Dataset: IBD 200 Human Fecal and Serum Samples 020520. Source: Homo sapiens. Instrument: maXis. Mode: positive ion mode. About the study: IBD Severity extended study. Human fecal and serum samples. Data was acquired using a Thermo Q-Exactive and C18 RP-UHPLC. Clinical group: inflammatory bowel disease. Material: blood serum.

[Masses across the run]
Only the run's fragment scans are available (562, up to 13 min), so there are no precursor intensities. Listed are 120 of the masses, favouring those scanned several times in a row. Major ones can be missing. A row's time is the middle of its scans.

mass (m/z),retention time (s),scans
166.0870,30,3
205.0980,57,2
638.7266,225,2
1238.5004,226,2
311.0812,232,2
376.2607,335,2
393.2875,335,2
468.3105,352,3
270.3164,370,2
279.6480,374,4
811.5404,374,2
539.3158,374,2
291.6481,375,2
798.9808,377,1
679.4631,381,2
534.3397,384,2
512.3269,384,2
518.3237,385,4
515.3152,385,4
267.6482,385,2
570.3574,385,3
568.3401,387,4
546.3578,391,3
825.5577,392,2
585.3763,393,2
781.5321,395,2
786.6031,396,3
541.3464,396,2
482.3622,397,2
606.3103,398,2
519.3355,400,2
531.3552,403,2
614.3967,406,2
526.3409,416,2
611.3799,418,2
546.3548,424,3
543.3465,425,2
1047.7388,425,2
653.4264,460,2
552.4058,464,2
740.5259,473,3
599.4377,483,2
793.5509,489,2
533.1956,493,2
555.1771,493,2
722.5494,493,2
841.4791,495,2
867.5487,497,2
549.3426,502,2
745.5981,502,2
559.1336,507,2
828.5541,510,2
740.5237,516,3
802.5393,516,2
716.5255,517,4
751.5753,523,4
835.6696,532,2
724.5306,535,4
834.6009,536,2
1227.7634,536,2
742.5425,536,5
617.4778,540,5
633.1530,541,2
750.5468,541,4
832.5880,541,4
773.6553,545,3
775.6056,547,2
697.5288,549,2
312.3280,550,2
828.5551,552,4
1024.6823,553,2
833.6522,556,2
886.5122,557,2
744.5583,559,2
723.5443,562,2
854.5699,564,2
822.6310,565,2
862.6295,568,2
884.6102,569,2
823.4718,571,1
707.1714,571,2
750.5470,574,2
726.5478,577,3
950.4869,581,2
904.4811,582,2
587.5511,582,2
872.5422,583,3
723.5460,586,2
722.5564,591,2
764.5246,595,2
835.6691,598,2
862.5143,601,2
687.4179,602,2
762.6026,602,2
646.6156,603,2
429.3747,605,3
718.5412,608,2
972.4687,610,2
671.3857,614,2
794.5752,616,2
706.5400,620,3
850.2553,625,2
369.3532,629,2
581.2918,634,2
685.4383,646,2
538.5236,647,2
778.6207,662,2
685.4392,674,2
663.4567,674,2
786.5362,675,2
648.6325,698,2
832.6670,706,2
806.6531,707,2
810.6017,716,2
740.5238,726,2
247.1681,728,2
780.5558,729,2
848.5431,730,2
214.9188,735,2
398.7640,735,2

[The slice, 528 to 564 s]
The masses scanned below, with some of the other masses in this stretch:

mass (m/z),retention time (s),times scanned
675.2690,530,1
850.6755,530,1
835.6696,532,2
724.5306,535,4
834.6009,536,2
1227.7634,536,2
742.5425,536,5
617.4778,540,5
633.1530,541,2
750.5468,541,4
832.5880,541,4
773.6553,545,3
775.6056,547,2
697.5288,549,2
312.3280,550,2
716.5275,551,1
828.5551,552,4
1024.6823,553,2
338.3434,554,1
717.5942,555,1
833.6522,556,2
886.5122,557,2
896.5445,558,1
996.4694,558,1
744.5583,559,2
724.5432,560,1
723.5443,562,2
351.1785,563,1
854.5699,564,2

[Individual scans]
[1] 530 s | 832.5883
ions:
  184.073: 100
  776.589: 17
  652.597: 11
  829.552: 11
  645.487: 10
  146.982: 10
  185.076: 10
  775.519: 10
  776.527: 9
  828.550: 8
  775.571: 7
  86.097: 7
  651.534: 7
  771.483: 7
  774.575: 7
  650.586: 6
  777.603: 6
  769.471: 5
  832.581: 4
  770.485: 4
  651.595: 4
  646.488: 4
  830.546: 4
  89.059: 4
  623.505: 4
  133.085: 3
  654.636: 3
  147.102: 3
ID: Lipid PC 40:7 (C48H82NO8P, [M+H]+); chains and positions are not fixed. (p = 0.93).
Fragment ions: 86.097 = C5H12N+; 645.487 = C36H70O7P+; 651.595 = C41H79O5+; 776.527 = C44H75NO8P+; 832.581 = C48H83NO8P+ precursor

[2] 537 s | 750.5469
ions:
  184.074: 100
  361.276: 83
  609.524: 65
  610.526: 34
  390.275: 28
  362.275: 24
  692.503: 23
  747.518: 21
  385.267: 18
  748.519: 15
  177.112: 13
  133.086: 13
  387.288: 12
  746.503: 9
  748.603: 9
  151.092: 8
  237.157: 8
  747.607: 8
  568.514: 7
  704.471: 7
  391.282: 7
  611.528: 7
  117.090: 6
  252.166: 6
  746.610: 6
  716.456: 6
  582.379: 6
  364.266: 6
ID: The ion is C43H77NO7P+. (p = 0.98).
Fragment ions: 117.090 = C6H13O2+; 361.276 = C23H37O3+; 692.503 = C40H71NO6P+

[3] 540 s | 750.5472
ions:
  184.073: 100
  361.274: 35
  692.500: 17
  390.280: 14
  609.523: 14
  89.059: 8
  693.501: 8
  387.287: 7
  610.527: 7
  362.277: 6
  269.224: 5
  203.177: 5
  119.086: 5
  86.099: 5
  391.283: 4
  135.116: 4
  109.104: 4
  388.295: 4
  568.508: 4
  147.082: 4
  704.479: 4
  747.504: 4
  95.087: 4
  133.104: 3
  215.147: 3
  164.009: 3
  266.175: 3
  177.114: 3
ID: The ion is C43H77NO7P+. (p = 0.99). Class: Glycerophospholipids.
Fragment ions: 119.086 = C9H11+; 361.274 = C23H37O3+; 390.280 = C27H36NO+

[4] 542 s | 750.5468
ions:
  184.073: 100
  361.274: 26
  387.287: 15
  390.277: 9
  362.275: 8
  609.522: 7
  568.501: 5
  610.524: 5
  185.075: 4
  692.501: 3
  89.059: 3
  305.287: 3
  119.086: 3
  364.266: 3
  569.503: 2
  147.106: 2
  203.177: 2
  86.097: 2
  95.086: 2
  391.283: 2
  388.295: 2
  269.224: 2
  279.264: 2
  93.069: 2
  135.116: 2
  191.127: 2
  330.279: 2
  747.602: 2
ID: The ion is C43H77NO7P+. (p = 0.96).
Fragment ions: 361.274 = C23H37O3+; 390.277 = C20H41NO4P+; 610.524 = C40H68NO3+

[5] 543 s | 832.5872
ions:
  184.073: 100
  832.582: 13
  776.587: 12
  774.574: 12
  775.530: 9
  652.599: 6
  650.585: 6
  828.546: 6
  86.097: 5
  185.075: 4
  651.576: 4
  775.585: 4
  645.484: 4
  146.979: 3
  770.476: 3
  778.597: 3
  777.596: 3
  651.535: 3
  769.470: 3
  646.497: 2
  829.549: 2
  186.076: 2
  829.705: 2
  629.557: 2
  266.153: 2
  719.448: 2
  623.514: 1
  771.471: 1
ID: Likely formula C48H82NO8P ([M+H]+, ion C48H83NO8P+). (p = 0.89).
Fragment ions: 86.097 = C5H12N+; 775.530 = C45H76O8P+; 832.582 = C48H83NO8P+ precursor

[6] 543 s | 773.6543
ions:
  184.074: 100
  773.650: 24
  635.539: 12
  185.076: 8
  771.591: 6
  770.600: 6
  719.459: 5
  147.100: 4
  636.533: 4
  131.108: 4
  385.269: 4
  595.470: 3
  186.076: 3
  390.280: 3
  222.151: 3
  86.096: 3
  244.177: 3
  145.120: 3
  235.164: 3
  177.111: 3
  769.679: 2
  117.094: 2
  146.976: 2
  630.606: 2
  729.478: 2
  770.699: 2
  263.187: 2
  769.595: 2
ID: Lipid: SM 39:1;O2 (C44H89N2O6P, [M+H]+).
Fragment ions: 635.539 = C36H76O6P+; 636.533 = C35H75NO6P+; 773.650 = C44H90N2O6P+ precursor

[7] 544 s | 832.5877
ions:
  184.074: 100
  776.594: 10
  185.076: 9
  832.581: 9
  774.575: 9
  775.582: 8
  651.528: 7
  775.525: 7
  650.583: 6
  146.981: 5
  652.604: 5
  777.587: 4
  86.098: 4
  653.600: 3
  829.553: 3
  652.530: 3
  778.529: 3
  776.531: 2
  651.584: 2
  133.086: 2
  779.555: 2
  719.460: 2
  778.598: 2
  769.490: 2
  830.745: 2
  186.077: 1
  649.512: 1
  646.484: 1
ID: Likely formula C48H82NO8P ([M+H]+, ion C48H83NO8P+). (p = 0.85).
Fragment ions: 652.604 = C44H78NO2+; 776.594 = C46H83NO6P+; 832.581 = C48H83NO8P+ precursor

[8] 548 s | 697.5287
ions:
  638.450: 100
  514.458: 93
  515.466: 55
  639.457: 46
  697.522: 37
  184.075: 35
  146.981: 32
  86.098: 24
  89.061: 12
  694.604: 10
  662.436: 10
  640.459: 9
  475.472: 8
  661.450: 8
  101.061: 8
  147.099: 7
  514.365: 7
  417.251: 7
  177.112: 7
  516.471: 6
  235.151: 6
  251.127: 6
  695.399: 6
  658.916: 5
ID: The ion is C37H75N2NaO6P+.

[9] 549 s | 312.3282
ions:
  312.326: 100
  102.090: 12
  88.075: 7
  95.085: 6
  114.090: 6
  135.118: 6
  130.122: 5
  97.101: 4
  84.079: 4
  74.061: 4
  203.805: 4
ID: The ion is C20H42NO+. A better scan would help confirm this.

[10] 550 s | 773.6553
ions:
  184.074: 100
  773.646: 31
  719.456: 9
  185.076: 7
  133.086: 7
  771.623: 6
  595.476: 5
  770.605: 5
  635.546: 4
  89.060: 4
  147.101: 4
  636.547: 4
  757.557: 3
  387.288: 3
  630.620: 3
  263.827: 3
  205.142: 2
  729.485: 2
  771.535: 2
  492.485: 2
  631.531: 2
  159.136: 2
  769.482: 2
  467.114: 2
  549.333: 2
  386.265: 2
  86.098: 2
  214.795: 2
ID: SM 39:1;O2, C44H89N2O6P, [M+H]+; sphingomyelin by its class-specific fragments.
Fragment ions: 147.101 = C7H15O3+; 773.646 = C44H90N2O6P+ precursor

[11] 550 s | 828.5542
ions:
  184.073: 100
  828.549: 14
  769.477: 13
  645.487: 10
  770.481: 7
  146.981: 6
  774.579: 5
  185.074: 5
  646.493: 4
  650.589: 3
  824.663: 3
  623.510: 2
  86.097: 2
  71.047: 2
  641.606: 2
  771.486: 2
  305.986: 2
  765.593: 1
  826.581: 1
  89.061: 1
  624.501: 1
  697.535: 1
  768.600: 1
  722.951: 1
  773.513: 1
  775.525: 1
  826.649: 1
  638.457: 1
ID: Ion formula probably C46H80NNaO8P+. (p = 0.89). Class: Glycerophospholipids.
Fragment ions: 769.477 = C43H71NaO8P+; 828.549 = C46H80NNaO8P+ precursor

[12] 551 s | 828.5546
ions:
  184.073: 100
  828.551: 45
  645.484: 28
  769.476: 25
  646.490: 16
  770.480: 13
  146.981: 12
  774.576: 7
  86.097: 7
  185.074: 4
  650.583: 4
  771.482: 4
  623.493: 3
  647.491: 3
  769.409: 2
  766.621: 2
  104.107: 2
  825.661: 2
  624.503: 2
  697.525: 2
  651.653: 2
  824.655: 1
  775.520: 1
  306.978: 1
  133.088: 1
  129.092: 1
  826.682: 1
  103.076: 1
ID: Ion formula probably C46H80NNaO8P+. (p = 0.89). Class: Glycerophospholipids.
Fragment ions: 86.097 = C5H12N+; 645.484 = C34H71NaO7P+; 650.583 = C42H77NNaO2+; 828.551 = C46H80NNaO8P+ precursor

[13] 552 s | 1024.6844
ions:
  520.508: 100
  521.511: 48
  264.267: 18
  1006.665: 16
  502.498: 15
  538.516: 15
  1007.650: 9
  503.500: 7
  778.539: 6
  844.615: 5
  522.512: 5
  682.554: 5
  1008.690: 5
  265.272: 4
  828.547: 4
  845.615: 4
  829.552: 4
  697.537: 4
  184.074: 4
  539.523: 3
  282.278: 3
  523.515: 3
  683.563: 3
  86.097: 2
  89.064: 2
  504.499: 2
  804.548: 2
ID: The ion is C52H98NO18+. Much of the strong signal is not assigned to this ion.

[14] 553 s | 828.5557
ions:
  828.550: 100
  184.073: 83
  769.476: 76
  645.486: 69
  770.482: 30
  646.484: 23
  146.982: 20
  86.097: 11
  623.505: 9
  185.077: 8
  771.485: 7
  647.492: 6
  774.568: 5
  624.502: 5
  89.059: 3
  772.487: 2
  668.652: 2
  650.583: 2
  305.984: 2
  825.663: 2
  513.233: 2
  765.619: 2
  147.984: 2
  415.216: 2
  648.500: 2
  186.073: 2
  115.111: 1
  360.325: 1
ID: Ion formula probably C46H80NNaO8P+. (p = 0.89).
Fragment ions: 86.097 = C5H12N+; 146.982 = C2H5NaO4P+; 624.502 = C40H66NO4+; 828.550 = C46H80NNaO8P+ precursor

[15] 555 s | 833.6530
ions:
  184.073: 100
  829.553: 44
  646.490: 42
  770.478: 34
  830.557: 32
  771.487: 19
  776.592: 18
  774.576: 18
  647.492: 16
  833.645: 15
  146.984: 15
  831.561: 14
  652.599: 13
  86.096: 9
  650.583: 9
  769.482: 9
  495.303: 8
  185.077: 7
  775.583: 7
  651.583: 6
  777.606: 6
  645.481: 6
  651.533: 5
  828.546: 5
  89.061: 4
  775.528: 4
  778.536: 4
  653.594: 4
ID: Losses from the precursor: C3H9N to 774.576. Fragments with one fitting formula: 86.096 C5H12N+. No formula scored well. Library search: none.

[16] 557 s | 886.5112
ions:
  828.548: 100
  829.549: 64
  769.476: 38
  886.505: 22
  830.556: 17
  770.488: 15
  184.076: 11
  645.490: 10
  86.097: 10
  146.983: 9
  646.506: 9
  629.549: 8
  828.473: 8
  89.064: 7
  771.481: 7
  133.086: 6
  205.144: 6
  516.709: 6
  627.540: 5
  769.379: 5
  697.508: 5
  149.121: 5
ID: Fragments with one fitting formula: 133.086 C6H13O3+, 86.097 C5H12N+. No formula scored well. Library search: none.

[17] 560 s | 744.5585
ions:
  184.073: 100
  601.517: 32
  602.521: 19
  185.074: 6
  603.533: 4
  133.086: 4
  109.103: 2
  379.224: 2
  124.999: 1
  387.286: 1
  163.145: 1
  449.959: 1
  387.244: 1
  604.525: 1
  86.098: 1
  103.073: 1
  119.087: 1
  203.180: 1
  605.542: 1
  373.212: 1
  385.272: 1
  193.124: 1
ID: The ion is C41H79NO8P+. (p = 0.99) Class: Glycerophospholipids.

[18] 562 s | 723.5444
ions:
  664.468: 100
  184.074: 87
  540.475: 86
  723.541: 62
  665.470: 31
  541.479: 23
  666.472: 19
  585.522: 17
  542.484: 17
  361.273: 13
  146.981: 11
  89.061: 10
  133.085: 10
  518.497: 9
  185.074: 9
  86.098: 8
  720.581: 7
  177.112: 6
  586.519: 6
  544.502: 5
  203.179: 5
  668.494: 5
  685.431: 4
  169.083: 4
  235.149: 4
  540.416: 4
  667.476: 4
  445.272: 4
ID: Likely formula C39H77N2O6P ([M+Na]+, ion C39H77N2NaO6P+). (p = 0.94). Class: Sphingolipids.
Fragment ions: 235.149 = C18H19+; 361.273 = C21H38NaO3+; 540.475 = C34H63NNaO2+; 664.468 = C36H68NNaO6P+; 723.541 = C39H77N2NaO6P+ precursor

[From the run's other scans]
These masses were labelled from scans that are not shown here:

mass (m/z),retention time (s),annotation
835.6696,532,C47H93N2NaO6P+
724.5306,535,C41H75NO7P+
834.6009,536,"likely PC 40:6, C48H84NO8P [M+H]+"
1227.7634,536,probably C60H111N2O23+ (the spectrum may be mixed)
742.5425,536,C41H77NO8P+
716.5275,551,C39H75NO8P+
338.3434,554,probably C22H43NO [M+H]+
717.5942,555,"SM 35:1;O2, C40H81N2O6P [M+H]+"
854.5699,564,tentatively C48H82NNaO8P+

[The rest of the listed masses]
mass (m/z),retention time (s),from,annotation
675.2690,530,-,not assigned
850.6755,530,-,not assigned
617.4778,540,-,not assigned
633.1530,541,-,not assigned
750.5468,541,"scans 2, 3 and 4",C43H77NO7P+
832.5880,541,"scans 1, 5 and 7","PC 40:7, C48H82NO8P [M+H]+"
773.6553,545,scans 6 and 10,"SM 39:1;O2, C44H89N2O6P [M+H]+"
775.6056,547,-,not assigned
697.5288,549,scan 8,probably C37H75N2NaO6P+
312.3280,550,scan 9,probably C20H42NO+
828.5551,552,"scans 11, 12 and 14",tentatively C46H80NNaO8P+
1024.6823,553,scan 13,probably C52H98NO18+ (the spectrum may be mixed)
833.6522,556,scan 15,not assigned
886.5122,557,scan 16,not assigned
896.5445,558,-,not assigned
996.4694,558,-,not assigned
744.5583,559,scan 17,C41H79NO8P+
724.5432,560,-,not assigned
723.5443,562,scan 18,probably C39H77N2O6P [M+Na]+
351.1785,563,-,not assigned